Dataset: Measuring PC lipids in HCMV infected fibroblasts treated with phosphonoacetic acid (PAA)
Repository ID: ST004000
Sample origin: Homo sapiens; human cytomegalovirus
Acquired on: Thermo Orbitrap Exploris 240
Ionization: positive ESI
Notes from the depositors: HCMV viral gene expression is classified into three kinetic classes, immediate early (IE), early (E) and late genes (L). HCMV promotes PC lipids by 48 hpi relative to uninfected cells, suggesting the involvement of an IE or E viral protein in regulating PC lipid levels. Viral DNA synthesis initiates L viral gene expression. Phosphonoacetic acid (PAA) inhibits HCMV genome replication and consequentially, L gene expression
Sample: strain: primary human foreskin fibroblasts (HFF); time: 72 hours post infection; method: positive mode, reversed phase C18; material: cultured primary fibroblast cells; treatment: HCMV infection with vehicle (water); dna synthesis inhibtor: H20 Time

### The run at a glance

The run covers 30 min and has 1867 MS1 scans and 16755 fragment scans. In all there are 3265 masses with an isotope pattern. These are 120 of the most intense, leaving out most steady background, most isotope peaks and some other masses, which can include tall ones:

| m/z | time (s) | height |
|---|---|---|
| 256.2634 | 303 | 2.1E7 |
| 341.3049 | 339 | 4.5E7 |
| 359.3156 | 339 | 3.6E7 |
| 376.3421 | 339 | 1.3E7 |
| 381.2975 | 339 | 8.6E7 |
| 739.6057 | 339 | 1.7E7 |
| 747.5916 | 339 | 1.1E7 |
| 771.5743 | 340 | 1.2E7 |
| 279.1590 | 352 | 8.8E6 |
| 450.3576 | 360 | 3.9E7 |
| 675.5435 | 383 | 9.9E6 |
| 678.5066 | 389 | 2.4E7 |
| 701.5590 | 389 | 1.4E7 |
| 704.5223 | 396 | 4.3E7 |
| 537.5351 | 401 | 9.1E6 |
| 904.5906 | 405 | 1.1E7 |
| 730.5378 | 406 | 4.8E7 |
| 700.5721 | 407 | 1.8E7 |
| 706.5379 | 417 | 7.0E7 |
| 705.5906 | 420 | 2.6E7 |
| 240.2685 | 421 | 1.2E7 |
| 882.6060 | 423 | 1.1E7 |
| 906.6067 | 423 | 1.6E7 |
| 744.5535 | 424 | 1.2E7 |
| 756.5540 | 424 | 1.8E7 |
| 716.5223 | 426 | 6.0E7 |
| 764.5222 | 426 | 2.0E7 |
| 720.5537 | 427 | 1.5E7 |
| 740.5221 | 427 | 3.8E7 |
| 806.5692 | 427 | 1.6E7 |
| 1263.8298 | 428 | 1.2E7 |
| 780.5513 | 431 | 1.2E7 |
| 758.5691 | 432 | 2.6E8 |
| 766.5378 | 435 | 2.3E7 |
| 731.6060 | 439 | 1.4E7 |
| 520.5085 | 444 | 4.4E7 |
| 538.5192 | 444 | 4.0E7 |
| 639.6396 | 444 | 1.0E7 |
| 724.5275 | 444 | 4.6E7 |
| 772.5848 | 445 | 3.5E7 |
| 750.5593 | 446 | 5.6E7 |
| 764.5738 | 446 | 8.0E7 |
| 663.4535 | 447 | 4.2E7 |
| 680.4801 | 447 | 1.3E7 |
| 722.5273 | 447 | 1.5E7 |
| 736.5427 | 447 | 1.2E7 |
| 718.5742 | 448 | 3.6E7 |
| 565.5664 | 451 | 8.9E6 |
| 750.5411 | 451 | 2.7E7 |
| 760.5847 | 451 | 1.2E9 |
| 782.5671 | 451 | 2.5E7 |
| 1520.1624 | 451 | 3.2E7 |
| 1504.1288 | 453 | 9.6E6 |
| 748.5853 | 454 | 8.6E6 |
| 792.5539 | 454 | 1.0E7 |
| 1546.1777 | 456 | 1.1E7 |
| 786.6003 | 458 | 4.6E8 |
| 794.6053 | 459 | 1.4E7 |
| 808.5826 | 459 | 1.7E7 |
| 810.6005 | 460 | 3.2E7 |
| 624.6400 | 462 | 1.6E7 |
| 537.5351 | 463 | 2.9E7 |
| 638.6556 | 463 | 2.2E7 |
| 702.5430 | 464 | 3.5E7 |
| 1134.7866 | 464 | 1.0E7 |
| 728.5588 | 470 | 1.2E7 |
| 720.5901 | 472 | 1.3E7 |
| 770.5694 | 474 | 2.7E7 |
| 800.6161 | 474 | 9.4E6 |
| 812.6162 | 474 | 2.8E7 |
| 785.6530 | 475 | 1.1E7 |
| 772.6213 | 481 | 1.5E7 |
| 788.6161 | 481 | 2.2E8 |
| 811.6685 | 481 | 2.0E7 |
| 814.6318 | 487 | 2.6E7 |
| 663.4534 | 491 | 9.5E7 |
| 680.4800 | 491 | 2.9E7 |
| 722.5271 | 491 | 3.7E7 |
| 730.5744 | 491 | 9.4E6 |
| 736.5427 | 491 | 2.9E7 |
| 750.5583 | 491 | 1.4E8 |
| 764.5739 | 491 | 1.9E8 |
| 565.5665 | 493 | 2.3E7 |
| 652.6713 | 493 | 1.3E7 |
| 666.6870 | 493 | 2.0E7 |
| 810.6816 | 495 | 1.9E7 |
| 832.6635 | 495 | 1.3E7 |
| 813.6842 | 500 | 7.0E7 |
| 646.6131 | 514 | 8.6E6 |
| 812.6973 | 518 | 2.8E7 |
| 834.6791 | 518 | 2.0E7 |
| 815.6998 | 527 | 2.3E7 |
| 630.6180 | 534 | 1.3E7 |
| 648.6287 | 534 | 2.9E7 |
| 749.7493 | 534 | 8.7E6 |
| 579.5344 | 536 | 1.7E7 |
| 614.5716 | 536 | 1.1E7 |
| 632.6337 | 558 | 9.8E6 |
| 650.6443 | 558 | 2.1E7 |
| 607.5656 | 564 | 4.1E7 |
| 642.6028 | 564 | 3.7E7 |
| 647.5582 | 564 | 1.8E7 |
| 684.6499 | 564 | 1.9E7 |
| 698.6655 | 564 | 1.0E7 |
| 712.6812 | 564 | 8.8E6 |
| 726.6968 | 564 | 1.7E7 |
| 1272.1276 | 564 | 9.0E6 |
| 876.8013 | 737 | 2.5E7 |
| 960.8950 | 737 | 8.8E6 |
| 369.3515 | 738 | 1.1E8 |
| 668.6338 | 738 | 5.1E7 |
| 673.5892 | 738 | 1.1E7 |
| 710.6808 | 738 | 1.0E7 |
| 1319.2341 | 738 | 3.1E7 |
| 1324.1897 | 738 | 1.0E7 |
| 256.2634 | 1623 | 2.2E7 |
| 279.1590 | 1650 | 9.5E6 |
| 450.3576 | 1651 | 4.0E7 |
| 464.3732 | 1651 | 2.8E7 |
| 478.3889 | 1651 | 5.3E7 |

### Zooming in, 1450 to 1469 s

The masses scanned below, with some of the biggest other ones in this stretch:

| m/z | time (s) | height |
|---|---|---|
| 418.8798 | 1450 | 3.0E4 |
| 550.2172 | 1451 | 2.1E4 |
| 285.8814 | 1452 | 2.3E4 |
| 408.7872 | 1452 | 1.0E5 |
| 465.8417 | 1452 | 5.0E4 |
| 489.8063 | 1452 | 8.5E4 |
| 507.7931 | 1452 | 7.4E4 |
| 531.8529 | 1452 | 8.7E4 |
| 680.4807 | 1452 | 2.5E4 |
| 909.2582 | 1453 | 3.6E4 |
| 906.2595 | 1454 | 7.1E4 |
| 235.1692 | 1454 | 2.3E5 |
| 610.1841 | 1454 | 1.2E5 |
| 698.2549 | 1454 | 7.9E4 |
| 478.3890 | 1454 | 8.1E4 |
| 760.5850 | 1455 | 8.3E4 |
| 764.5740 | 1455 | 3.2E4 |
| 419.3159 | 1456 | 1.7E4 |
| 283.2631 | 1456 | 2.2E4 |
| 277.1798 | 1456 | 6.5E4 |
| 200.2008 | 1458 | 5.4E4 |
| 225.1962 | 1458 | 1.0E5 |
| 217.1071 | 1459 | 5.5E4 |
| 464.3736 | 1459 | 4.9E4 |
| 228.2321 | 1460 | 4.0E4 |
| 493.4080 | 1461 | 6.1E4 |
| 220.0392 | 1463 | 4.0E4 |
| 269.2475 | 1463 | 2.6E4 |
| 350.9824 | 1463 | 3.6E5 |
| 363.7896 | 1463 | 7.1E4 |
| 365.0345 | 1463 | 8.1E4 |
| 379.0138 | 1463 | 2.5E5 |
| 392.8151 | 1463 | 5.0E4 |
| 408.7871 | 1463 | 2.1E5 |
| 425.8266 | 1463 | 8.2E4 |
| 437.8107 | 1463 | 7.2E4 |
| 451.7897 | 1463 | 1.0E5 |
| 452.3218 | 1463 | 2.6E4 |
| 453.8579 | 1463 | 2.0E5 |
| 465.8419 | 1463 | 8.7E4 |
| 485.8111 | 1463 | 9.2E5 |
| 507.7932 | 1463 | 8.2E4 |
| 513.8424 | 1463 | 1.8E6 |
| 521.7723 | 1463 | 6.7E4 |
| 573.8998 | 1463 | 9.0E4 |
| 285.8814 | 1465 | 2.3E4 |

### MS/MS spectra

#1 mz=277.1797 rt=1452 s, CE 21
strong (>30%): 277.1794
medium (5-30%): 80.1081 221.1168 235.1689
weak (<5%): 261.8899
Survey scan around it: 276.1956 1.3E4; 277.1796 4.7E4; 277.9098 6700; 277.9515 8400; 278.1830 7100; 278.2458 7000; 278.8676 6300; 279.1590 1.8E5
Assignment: The ion is C17H25O3+.
Peak assignments: 221.1168: C13H17O3+ (C4H8 lost); 235.1689: C15H23O2+ (C2H2O lost); 277.1794: precursor

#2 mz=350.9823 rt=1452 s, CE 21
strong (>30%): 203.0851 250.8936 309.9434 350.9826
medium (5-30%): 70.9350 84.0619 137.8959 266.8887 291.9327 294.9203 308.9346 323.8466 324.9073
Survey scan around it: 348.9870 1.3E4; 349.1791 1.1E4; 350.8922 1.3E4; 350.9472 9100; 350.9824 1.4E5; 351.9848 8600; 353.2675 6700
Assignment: Likely inorganic or metal-containing ion. A better scan would help confirm this.

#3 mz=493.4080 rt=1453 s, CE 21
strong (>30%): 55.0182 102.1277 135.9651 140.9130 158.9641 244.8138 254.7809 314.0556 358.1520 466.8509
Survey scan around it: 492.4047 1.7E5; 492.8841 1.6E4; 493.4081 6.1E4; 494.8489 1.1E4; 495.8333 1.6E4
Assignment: Ion formula probably C30H54NO4+. The selected precursor is its M+1 isotope peak.

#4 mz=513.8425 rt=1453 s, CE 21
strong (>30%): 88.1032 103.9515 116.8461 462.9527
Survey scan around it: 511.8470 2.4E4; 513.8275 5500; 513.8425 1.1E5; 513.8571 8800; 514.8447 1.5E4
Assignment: Likely inorganic or metal-containing ion.

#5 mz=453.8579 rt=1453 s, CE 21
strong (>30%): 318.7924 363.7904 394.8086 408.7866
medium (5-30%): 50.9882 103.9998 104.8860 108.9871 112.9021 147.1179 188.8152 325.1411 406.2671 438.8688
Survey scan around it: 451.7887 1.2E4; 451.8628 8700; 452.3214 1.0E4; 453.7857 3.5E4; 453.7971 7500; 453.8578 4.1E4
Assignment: Likely inorganic or metal-containing ion. The spectrum may be mixed.

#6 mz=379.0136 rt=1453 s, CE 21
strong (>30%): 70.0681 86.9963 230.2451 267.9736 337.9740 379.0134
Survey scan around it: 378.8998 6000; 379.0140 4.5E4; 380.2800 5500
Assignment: Likely inorganic or metal-containing ion. A better scan would help confirm this.

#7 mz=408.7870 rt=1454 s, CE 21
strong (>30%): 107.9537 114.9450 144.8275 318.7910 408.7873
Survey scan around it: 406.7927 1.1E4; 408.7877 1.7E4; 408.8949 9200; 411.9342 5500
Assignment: Likely inorganic or metal-containing ion.

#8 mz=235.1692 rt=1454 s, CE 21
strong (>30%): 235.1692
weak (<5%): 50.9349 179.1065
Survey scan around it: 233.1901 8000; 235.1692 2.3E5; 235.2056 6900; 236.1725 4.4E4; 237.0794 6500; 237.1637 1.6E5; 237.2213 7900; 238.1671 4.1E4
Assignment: The ion is C15H23O2+. A better scan would help confirm this.
Peak assignments: 179.1065: C11H15O2+ (C4H8 lost); 235.1692: precursor

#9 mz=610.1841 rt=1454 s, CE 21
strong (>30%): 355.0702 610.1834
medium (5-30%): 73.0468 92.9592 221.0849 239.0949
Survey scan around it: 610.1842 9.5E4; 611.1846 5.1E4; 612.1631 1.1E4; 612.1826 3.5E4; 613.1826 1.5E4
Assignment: Likely siloxane background ion. A better scan would help confirm this.

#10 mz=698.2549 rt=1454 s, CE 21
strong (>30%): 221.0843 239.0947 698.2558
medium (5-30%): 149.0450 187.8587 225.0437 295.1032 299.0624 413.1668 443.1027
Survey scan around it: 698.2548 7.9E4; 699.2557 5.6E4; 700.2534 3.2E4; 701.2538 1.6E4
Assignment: Likely siloxane background ion.

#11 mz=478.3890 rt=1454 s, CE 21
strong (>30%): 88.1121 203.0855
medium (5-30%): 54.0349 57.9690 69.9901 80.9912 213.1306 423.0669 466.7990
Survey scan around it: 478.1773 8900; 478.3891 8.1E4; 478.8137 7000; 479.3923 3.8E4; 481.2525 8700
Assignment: Ion formula probably C29H52NO4+.

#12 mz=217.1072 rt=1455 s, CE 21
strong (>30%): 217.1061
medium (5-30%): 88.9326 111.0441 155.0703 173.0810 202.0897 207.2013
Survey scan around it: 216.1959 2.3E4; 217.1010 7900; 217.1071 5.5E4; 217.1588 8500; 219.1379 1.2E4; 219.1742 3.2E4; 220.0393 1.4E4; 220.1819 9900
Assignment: Ion formula probably C10H17O5+. This spectrum alone may not be enough to confirm it.
Candidates, with the chance of each: bis(2-hydroxyethyl) hexanedioate, O=C(CCCCC(=O)OCCO)OCCO as [M+H-H2O]+ 10%; Lactone G (AA-DEG), O=C1CCCCC(=O)OCCOCCO1 as [M+H]+ 10%; 6-[2-(2-hydroxyethoxy)ethoxy]-6-oxohexanoic acid, O=C(O)CCCCC(=O)OCCOCCO as [M+H-H2O]+ 7%; something else 73%
Peak assignments: 111.0441: C6H7O2+ (C4H10O3 lost); 155.0703: C8H11O3+ (C2H6O2 lost); 173.0810: C8H13O4+ (C2H4O lost); 217.1061: precursor

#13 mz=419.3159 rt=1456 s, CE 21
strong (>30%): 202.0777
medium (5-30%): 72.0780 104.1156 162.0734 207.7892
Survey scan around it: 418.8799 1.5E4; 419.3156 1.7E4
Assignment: Ion formula probably C26H43O4+. A better scan would help confirm this.

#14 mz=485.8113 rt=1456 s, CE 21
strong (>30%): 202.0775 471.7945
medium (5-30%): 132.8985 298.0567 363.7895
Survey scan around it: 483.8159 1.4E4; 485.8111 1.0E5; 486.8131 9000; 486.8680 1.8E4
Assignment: Likely inorganic or metal-containing ion. A better scan would help confirm this.

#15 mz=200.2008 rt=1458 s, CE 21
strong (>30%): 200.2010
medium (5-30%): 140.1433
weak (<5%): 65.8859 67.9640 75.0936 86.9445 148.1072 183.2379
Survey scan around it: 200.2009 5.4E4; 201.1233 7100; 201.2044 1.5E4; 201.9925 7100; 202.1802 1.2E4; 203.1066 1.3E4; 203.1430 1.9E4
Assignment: C12H26NO+; most likely C12H25NO as [M+H]+. No structure assigned.
Peak assignments: 140.1433: C9H18N+ (C3H8O lost); 200.2010: precursor

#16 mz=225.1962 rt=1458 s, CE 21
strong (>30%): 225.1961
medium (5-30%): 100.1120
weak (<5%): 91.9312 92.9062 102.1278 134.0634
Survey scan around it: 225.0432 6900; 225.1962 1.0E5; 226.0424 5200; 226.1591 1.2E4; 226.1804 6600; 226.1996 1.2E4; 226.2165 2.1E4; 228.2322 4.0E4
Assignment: C13H25N2O+; most likely C13H24N2O as [M+H]+. No structure assigned.
Candidates for C13H24N2O [M+H]+, with the chance of each: Dicyclohexylurea, O=C(NC1CCCCC1)NC1CCCCC1 36%; something else 64%
Peak assignments: 100.1120: C6H14N+ (C7H11NO lost); 102.1278: C6H16N+ (C7H9NO lost); 225.1961: precursor

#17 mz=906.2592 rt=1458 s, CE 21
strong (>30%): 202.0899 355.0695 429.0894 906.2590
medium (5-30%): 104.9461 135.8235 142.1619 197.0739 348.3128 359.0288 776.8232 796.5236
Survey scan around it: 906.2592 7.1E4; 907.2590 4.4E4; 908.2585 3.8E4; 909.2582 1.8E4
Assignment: Likely siloxane background ion. A better scan would help confirm this.

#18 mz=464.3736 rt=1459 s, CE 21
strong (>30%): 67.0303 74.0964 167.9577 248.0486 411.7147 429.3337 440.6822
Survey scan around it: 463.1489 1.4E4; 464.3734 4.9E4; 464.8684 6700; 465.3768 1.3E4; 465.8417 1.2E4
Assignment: Ion formula probably C28H50NO4+.

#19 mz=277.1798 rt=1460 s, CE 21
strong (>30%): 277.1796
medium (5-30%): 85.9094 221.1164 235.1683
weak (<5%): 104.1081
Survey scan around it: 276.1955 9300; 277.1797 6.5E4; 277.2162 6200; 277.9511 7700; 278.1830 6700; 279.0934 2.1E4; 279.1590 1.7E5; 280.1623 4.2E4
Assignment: Ion formula probably C17H25O3+.
Peak assignments: 221.1164: C13H17O3+ (C4H8 lost); 235.1683: C15H23O2+ (C2H2O lost); 277.1796: precursor

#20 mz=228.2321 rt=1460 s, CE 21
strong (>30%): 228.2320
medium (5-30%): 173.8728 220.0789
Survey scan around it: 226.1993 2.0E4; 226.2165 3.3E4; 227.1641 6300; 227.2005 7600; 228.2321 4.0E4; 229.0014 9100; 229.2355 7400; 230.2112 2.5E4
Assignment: Ion formula probably C14H30NO+. A better scan would help confirm this.

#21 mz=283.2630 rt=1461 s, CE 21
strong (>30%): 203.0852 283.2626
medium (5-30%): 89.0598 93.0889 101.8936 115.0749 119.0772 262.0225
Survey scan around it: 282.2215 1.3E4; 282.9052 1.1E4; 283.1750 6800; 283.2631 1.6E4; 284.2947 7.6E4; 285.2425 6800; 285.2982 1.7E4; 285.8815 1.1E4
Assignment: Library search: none. Formula: undetermined. The spectrum may be mixed.

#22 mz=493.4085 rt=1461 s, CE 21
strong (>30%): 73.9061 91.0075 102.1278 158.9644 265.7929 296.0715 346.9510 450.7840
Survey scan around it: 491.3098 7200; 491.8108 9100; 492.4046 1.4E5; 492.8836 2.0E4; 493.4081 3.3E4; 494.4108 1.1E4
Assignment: Ion formula probably C30H54NO4+. The selected precursor is its M+1 isotope peak.

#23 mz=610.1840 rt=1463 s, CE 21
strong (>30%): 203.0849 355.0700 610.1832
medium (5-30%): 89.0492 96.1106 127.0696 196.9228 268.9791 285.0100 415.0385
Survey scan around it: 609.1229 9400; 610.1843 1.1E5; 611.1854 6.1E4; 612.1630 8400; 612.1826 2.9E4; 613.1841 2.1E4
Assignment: Likely siloxane background ion.

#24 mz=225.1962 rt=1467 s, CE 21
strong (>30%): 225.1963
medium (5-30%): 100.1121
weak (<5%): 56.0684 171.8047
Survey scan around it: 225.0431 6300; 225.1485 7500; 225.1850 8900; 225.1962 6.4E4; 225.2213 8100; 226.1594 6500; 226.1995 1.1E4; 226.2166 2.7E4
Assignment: C13H25N2O+; most likely C13H24N2O as [M+H]+. No structure assigned.
Candidates for C13H24N2O [M+H]+, with the chance of each: Dicyclohexylurea, O=C(NC1CCCCC1)NC1CCCCC1 36%; something else 64%
Peak assignments: 100.1121: C6H14N+ (C7H11NO lost); 225.1963: precursor

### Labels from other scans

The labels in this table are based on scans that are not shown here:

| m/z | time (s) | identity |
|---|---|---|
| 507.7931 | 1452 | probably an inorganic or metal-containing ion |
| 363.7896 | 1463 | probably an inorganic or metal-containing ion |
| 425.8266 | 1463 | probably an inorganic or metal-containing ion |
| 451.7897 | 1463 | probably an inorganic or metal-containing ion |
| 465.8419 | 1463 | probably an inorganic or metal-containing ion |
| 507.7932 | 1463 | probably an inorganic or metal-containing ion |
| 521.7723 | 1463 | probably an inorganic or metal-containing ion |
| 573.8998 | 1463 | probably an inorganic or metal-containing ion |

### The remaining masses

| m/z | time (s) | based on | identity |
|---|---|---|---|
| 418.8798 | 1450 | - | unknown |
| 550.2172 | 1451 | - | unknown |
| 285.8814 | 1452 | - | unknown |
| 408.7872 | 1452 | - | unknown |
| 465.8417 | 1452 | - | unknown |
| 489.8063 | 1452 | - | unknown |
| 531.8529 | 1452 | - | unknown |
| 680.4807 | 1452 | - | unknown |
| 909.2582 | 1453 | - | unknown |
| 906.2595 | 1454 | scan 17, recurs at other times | probably a siloxane background ion (perhaps background, or a peak's tail) |
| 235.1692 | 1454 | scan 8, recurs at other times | probably C15H23O2+ (perhaps background, or a peak's tail) |
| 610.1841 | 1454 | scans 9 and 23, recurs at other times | probably a siloxane background ion (perhaps background, or a peak's tail) |
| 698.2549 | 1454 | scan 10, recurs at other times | probably a siloxane background ion (perhaps background, or a peak's tail) |
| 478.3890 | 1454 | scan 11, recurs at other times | tentatively C29H52NO4+ (perhaps background, or a peak's tail) |
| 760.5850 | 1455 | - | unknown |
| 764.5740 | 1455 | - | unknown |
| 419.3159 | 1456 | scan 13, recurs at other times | tentatively C26H43O4+ (perhaps background, or a peak's tail) |
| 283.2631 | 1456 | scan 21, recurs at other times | unknown (perhaps background, or a peak's tail) |
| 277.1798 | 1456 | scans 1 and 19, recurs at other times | C17H25O3+ (perhaps background, or a peak's tail) |
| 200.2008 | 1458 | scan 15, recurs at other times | probably C12H25NO [M+H]+ (perhaps background, or a peak's tail) |
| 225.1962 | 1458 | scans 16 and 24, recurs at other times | probably C13H24N2O [M+H]+ (perhaps background, or a peak's tail) |
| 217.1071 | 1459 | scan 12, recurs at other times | tentatively C10H17O5+ (perhaps background, or a peak's tail) |
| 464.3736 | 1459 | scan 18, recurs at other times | tentatively C28H50NO4+ (perhaps background, or a peak's tail) |
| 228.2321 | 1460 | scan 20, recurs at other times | tentatively C14H30NO+ (perhaps background, or a peak's tail) |
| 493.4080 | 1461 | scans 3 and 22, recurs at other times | perhaps an isotope peak of C30H54NO4+ (perhaps background, or a peak's tail) |
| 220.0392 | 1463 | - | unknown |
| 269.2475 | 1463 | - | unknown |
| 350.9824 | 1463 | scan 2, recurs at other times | probably an inorganic or metal-containing ion (perhaps background, or a peak's tail) |
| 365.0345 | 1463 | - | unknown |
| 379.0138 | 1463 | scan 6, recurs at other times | probably an inorganic or metal-containing ion (perhaps background, or a peak's tail) |
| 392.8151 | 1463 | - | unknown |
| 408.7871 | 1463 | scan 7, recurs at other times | probably an inorganic or metal-containing ion (perhaps background, or a peak's tail) |
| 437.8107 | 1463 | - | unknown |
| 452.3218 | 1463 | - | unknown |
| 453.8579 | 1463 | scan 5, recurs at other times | probably an inorganic or metal-containing ion (perhaps background, or a peak's tail) |
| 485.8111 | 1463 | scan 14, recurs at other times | probably an inorganic or metal-containing ion (perhaps background, or a peak's tail) |
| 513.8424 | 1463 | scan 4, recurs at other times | probably an inorganic or metal-containing ion (perhaps background, or a peak's tail) |
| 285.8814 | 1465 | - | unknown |